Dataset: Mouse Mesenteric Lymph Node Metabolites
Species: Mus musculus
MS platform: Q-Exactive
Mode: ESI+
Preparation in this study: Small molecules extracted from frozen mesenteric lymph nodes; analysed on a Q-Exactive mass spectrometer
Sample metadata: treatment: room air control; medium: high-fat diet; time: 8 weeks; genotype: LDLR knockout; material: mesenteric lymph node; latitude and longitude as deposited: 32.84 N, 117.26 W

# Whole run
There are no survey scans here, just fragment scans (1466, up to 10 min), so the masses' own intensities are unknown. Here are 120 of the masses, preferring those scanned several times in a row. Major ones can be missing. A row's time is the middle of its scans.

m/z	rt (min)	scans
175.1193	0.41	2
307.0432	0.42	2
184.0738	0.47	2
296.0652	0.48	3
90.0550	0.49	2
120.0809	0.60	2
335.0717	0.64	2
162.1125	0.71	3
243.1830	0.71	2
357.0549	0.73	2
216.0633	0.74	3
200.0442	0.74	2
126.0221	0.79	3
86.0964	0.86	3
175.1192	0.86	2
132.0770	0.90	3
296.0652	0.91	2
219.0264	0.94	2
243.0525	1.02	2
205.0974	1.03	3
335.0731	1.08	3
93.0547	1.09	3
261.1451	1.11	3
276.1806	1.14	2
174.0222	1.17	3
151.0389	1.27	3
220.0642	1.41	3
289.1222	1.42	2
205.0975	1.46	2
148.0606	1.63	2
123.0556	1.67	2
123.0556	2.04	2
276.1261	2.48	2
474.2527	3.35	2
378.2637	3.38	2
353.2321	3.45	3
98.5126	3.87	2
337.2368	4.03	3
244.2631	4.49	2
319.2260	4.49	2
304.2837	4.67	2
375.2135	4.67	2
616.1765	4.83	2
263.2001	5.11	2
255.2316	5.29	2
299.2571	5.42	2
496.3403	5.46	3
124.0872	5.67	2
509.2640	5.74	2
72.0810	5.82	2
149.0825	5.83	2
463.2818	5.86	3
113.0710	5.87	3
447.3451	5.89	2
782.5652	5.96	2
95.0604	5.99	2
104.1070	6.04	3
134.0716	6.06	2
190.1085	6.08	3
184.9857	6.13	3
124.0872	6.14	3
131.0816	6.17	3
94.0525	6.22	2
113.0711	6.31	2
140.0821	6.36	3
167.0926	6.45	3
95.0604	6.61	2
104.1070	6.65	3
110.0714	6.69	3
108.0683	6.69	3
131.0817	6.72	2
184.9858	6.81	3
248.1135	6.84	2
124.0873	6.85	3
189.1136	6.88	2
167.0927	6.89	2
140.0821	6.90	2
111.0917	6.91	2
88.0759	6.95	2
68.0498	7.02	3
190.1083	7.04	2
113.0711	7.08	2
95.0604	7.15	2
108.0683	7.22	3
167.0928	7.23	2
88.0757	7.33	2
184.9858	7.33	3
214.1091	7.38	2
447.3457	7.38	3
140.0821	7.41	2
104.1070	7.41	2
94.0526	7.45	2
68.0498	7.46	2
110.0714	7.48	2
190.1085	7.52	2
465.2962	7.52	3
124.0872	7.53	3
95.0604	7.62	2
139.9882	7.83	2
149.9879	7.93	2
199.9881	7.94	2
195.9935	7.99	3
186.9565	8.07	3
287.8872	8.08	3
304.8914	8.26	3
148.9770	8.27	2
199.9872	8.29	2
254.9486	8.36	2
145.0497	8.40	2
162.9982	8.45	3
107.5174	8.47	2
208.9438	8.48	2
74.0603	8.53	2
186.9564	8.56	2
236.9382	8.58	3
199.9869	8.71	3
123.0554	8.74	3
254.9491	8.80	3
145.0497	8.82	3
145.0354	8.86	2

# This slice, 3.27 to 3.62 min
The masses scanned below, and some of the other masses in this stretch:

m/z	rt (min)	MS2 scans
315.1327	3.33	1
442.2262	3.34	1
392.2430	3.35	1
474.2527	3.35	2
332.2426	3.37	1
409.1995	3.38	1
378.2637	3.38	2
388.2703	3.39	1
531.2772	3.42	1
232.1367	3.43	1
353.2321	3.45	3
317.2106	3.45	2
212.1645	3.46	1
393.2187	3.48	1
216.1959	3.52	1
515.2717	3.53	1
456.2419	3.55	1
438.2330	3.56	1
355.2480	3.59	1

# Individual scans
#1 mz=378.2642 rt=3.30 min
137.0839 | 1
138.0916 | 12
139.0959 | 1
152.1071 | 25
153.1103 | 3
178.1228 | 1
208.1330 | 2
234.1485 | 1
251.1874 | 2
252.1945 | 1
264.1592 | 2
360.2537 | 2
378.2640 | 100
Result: Ion formula probably C22H36NO4+. This scan alone may not settle the call.
Assigned peaks:
378.2640 precursor
360.2537 C22H34NO3+ loss of H2O
264.1592 C15H22NO3+
208.1330 C12H18NO2+
178.1228 C11H16NO+
152.1071 C9H14NO+
138.0916 C8H12NO+

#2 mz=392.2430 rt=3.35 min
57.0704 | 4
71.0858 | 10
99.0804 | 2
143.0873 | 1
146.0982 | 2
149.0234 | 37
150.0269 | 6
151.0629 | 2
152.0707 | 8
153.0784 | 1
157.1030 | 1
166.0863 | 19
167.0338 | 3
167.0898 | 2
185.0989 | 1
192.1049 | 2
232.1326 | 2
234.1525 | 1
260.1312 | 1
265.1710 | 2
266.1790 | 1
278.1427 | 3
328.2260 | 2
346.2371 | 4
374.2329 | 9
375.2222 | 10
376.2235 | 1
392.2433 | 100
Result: Ion formula probably C22H34NO5+.
Assigned peaks:
392.2433 precursor
374.2329 C22H32NO4+ loss of H2O
346.2371 C21H32NO3+ loss of CH2O2
328.2260 C21H30NO2+ loss of CH2O2 + H2O
232.1326 C14H18NO2+
167.0338 C8H7O4+
166.0863 C9H12NO2+
152.0707 C8H10NO2+
149.0234 C8H5O3+
99.0804 C6H11O+
71.0858 C5H11+
57.0704 C4H9+

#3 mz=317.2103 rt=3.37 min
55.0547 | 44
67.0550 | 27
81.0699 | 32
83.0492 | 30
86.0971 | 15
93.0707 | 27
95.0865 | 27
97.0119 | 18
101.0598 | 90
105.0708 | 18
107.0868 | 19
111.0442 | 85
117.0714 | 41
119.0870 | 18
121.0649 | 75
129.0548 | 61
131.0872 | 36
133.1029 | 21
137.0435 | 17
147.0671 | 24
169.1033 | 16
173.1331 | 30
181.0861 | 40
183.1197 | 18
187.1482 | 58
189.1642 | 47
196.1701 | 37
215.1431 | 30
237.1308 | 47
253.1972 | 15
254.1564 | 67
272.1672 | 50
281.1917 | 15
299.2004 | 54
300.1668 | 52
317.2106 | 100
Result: Precursor loses H2O to 299.2004. Low-mass fragments fit 173.1331 C13H17+, 107.0868 C8H11+, 105.0708 C8H9+, 95.0865 C7H11+, 93.0707 C7H9+, 86.0971 C5H12N+, 81.0699 C6H9+, 67.0550 C5H7+, 55.0547 C4H7+. Possible markers: 86.0971 (leucine or isoleucine immonium).

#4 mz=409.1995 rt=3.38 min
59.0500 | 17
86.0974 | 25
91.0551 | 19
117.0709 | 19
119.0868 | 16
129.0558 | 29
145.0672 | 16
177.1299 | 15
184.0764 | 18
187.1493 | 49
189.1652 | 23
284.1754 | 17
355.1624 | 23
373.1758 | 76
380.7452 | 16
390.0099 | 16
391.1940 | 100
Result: Low-mass fragments fit 119.0868 C9H11+, 117.0709 C9H9+, 91.0551 C7H7+, 86.0974 C5H12N+, 59.0500 C3H7O+. Possible markers: 91.0551 (benzyl or tropylium), 86.0974 (leucine or isoleucine immonium).

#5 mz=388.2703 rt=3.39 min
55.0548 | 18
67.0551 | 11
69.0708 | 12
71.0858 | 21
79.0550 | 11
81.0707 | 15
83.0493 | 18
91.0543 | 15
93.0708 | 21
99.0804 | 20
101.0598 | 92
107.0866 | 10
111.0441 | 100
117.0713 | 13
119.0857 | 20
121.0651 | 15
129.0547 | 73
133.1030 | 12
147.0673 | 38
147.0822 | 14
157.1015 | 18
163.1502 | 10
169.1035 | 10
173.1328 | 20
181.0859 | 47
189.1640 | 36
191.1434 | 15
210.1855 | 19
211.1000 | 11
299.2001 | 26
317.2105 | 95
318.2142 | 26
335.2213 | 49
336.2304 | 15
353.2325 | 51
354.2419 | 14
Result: Composition C20H38NO6+; not identified further.
Assigned peaks:
353.2325 C20H33O5+ loss of H2O + NH3
335.2213 C20H31O4+ loss of 2 H2O + NH3
317.2105 C20H29O3+
299.2001 C20H27O2+
210.1855 C13H24NO+
191.1434 C13H19O+
189.1640 C14H21+
181.0859 C10H13O3+
173.1328 C13H17+
157.1015 C12H13+
129.0547 C6H9O3+
121.0651 C8H9O+
119.0857 C9H11+
117.0713 C9H9+
111.0441 C6H7O2+
107.0866 C8H11+
101.0598 C5H9O2+
99.0804 C6H11O+
93.0708 C7H9+
91.0543 C7H7+
83.0493 C5H7O+
81.0707 C6H9+
79.0550 C6H7+
71.0858 C5H11+
69.0708 C5H9+
67.0551 C5H7+
55.0548 C4H7+

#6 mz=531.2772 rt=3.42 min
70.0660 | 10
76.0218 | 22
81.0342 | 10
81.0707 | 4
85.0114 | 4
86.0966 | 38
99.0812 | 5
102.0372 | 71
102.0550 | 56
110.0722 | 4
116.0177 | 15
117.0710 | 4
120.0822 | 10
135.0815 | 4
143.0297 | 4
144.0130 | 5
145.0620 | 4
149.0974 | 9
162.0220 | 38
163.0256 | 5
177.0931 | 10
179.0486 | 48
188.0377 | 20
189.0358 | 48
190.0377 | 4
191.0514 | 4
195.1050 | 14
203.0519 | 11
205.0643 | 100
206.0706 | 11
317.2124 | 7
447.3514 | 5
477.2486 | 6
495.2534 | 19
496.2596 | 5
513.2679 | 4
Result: Low-mass fragments fit 149.0974 C10H13O+, 102.0550 C4H8NO2+, 99.0812 C6H11O+, 86.0966 C5H12N+, 81.0342 C5H5O+, 70.0660 C4H8N+. Possible markers: 86.0966 (leucine or isoleucine immonium).

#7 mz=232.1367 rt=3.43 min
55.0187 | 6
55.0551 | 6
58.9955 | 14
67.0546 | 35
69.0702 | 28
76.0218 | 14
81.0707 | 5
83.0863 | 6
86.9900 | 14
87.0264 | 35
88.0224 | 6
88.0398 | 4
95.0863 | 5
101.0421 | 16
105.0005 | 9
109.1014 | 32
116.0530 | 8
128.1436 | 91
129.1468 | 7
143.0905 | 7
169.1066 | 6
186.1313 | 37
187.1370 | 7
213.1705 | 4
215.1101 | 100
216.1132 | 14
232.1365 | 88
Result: C11H22NO2S+; most likely C11H21NO2S as [M+H]+. No structure assigned. Class: Carboxylic acids and derivatives.
Assigned peaks:
232.1365 precursor
215.1101 C11H19O2S+ loss of NH3
186.1313 C10H20NS+ loss of CH2O2
128.1436 C8H18N+
116.0530 C5H10NS+
109.1014 C8H13+
105.0005 C3H5O2S+
101.0421 C5H9S+
95.0863 C7H11+
88.0224 C3H6NS+
87.0264 C4H7S+
86.9900 C3H3OS+
83.0863 C6H11+
81.0707 C6H9+
76.0218 C2H6NS+
69.0702 C5H9+
67.0546 C5H7+
58.9955 C2H3S+
55.0551 C4H7+
55.0187 C3H3O+
Chance of each structure for C11H21NO2S [M+H]+:
0.48 2-heptyl-1,3-thiazolidine-4-carboxylic acid, CCCCCCCC1NC(C(=O)O)CS1
0.52 not listed

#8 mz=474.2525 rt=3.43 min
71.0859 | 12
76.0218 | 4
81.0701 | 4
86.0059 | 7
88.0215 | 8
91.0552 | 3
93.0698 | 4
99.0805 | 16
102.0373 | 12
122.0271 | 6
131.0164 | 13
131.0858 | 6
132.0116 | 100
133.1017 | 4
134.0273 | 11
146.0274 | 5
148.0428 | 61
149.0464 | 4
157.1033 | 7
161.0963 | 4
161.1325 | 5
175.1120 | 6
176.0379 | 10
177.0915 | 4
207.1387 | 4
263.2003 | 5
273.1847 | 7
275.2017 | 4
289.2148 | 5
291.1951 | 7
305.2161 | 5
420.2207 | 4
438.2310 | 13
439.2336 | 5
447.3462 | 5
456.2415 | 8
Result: C23H40NO7S+; most likely C23H39NO7S as [M+H]+. No structure assigned.
Assigned peaks:
456.2415 C23H38NO6S+ loss of H2O
438.2310 C23H36NO5S+ loss of 2 H2O
420.2207 C23H34NO4S+ loss of 3 H2O
305.2161 C16H33O3S+
291.1951 C18H27O3+
289.2148 C19H29O2+
275.2017 C18H27O2+
273.1847 C18H25O2+
263.2003 C17H27O2+
177.0915 C11H13O2+
176.0379 C6H10NO3S+
175.1120 C12H15O+
161.1325 C12H17+
161.0963 C11H13O+
148.0428 C5H10NO2S+
146.0274 C5H8NO2S+
134.0273 C4H8NO2S+
133.1017 C10H13+
132.0116 C4H6NO2S+
131.0858 C10H11+
131.0164 C5H7O2S+
122.0271 C3H8NO2S+
102.0373 C4H8NS+
99.0805 C6H11O+
93.0698 C7H9+
88.0215 C3H6NS+
86.0059 C3H4NS+
81.0701 C6H9+
71.0859 C5H11+

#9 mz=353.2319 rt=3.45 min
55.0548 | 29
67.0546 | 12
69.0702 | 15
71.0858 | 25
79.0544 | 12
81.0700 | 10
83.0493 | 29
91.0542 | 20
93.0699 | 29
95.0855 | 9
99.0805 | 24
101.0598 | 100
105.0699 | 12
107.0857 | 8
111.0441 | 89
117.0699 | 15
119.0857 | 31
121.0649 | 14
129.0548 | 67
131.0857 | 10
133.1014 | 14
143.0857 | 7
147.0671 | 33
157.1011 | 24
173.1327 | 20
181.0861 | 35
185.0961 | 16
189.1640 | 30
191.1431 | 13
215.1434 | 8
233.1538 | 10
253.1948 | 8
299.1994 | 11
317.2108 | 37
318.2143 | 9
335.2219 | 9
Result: Composition C20H33O5+; not identified further.
Assigned peaks:
335.2219 C20H31O4+ loss of H2O
317.2108 C20H29O3+ loss of 2 H2O
299.1994 C20H27O2+ loss of 3 H2O
253.1948 C19H25+
233.1538 C15H21O2+
191.1431 C13H19O+
189.1640 C14H21+
185.0961 C13H13O+
181.0861 C10H13O3+
173.1327 C13H17+
157.1011 C12H13+
143.0857 C11H11+
133.1014 C10H13+
131.0857 C10H11+
129.0548 C6H9O3+
121.0649 C8H9O+
119.0857 C9H11+
117.0699 C9H9+
111.0441 C6H7O2+
107.0857 C8H11+
105.0699 C8H9+
101.0598 C5H9O2+
99.0805 C6H11O+
95.0855 C7H11+
93.0699 C7H9+
91.0542 C7H7+
83.0493 C5H7O+
81.0700 C6H9+
79.0544 C6H7+
71.0858 C5H11+
69.0702 C5H9+
67.0546 C5H7+
55.0548 C4H7+

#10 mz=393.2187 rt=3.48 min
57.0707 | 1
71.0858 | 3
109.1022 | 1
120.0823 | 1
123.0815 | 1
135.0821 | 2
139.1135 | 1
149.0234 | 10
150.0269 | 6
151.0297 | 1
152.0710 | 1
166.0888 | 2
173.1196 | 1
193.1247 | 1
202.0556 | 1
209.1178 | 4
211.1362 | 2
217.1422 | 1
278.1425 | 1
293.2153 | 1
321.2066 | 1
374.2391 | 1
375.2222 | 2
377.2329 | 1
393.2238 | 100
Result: Low-mass fragments fit 123.0815 C8H11O+, 109.1022 C8H13+, 71.0858 C5H11+, 57.0707 C4H9+.

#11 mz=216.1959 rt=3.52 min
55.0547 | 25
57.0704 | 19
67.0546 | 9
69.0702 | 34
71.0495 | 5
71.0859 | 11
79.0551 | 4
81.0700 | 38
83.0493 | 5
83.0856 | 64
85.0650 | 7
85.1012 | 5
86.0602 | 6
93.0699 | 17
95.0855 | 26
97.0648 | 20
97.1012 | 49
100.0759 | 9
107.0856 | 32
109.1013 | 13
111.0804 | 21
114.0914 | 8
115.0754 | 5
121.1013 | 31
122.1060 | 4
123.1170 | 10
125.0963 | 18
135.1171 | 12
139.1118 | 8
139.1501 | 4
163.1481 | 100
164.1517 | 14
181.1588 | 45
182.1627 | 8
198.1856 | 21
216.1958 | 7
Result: Composition C12H26NO2+; not identified further.
Assigned peaks:
216.1958 precursor
198.1856 C12H24NO+ loss of H2O
181.1588 C12H21O+ loss of H2O + NH3
163.1481 C12H19+ loss of 2 H2O + NH3
139.1118 C9H15O+
135.1171 C10H15+
123.1170 C9H15+
121.1013 C9H13+
115.0754 C6H11O2+
114.0914 C6H12NO+
111.0804 C7H11O+
109.1013 C8H13+
107.0856 C8H11+
100.0759 C5H10NO+
97.1012 C7H13+
97.0648 C6H9O+
95.0855 C7H11+
93.0699 C7H9+
86.0602 C4H8NO+
85.1012 C6H13+
85.0650 C5H9O+
83.0856 C6H11+
83.0493 C5H7O+
81.0700 C6H9+
79.0551 C6H7+
71.0859 C5H11+
71.0495 C4H7O+
69.0702 C5H9+
67.0546 C5H7+
57.0704 C4H9+
55.0547 C4H7+

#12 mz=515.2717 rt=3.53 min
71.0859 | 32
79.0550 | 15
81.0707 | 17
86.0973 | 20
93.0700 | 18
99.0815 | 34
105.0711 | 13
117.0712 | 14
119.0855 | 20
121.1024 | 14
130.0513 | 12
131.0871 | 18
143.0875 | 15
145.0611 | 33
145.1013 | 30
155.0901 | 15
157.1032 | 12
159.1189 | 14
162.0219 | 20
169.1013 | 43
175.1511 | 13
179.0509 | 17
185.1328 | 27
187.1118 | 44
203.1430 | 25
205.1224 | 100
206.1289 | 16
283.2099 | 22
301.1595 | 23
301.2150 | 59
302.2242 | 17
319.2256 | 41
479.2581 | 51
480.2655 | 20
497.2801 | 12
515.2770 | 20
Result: Low-mass fragments fit 169.1013 C13H13+, 145.1013 C11H13+, 121.1024 C9H13+, 119.0855 C9H11+, 117.0712 C9H9+, 105.0711 C8H9+, 99.0815 C6H11O+, 93.0700 C7H9+, 86.0973 C5H12N+, 81.0707 C6H9+, 79.0550 C6H7+, 71.0859 C5H11+. Possible markers: 86.0973 (leucine or isoleucine immonium).

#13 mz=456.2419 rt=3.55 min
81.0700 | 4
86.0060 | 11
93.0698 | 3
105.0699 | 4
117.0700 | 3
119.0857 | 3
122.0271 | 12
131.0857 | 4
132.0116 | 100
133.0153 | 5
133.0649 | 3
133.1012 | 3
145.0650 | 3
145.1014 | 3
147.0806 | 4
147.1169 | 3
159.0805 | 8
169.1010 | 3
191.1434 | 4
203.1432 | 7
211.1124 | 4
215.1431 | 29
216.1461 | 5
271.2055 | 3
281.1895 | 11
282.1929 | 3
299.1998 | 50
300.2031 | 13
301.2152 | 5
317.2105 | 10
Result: C23H38NO6S+; most likely C23H37NO6S as [M+H]+. No structure assigned.
Assigned peaks:
317.2105 C20H29O3+
301.2152 C20H29O2+
299.1998 C20H27O2+
281.1895 C20H25O+
215.1431 C15H19O+
203.1432 C14H19O+
159.0805 C11H11O+
132.0116 C4H6NO2S+
131.0857 C10H11+
122.0271 C3H8NO2S+
86.0060 C3H4NS+
Chance of each structure for C23H37NO6S [M+H]+:
0.09 CCCCCC(O)C=CC1C(SCC(N)C(=O)O)CC(=O)C1CC=CCCCC(=O)O (in silico)
0.04 20-Hydroxy-leukotriene E4, NC(CSC(C=CC=CC=CCC=CCCCCCO)C(O)CCCC(=O)O)C(=O)O
0.03 Lipoxin E4, CCCCCC(O)C=CC=CC=CC=CC(SCC(N)C(=O)O)C(O)CCCC(=O)O
0.84 not listed

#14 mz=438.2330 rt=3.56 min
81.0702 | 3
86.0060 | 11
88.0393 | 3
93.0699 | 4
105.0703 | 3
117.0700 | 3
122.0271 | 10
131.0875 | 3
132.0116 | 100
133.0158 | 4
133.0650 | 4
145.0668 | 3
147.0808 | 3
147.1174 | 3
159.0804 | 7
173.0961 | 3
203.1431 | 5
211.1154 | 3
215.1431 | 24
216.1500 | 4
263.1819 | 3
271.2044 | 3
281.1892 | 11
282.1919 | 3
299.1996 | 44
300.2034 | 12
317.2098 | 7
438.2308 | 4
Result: Comes out with scan 13, and together they fit one molecule, C23H37NO6S, as [M+H]+ there and [M+H-H2O]+ here. So this ion is probably C23H36NO5S+.
Assigned peaks:
438.2308 precursor
317.2098 C20H29O3+
299.1996 C20H27O2+
281.1892 C20H25O+
215.1431 C15H19O+
203.1431 C14H19O+
159.0804 C11H11O+
132.0116 C4H6NO2S+
122.0271 C3H8NO2S+
93.0699 C7H9+
86.0060 C3H4NS+

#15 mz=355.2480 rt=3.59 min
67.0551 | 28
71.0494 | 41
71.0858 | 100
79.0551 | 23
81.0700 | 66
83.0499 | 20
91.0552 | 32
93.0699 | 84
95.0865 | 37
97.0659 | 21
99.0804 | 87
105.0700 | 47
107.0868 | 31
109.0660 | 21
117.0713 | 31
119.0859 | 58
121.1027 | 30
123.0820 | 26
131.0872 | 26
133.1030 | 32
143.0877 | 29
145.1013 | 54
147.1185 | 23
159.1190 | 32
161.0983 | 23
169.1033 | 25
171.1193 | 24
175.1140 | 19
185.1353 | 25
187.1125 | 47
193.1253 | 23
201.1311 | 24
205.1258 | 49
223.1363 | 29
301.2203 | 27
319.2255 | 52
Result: Tentatively 13,14-dihydro-15-keto-PGF2alpha (LMFA03010027), CCCCCC(=O)CCC1C(O)CC(O)C1CC=CCCCC(=O)O (C20H34O5, [M+H]+).
Assigned peaks:
319.2255 C20H31O3+ loss of 2 H2O
187.1125 C13H15O+
145.1013 C11H13+
119.0859 C9H11+
109.0660 C7H9O+
107.0868 C8H11+
105.0700 C8H9+
99.0804 C6H11O+
97.0659 C6H9O+
95.0865 C7H11+
93.0699 C7H9+
91.0552 C7H7+
83.0499 C5H7O+
81.0700 C6H9+
79.0551 C6H7+
71.0858 C5H11+
71.0494 C4H7O+
67.0551 C5H7+
Chance of each structure for C20H34O5 [M+H]+:
0.66 13,14-dihydro-15-keto-PGF2alpha (LMFA03010027), CCCCCC(=O)CCC1C(O)CC(O)C1CC=CCCCC(=O)O
0.34 not listed

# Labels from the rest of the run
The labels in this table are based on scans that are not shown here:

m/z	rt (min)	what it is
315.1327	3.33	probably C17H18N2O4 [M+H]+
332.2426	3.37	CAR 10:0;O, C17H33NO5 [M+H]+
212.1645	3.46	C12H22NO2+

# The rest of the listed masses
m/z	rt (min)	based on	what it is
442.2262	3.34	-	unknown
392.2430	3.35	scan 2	tentatively C22H34NO5+
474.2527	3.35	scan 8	probably C23H39NO7S [M+H]+
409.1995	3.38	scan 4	unknown
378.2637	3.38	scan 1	tentatively C22H36NO4+
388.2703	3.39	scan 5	C20H38NO6+
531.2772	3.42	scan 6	unknown
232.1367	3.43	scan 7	probably C11H21NO2S [M+H]+
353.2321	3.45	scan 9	C20H33O5+
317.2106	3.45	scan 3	unknown
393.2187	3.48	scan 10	unknown
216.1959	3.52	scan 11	C12H26NO2+
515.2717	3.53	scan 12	unknown
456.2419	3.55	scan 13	probably C23H37NO6S [M+H]+
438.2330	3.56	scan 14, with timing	probably [M+H-H2O]+ of the molecule that gives 456.2419 (C23H37NO6S)
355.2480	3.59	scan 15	tentatively 13,14-dihydro-15-keto-PGF2alpha (LMFA03010027), C20H34O5 [M+H]+

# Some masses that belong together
- At 3.55 min, 2 masses probably come from one molecule, C23H37NO6S: 456.2419 [M+H]+ and 438.2330 [M+H-H2O]+.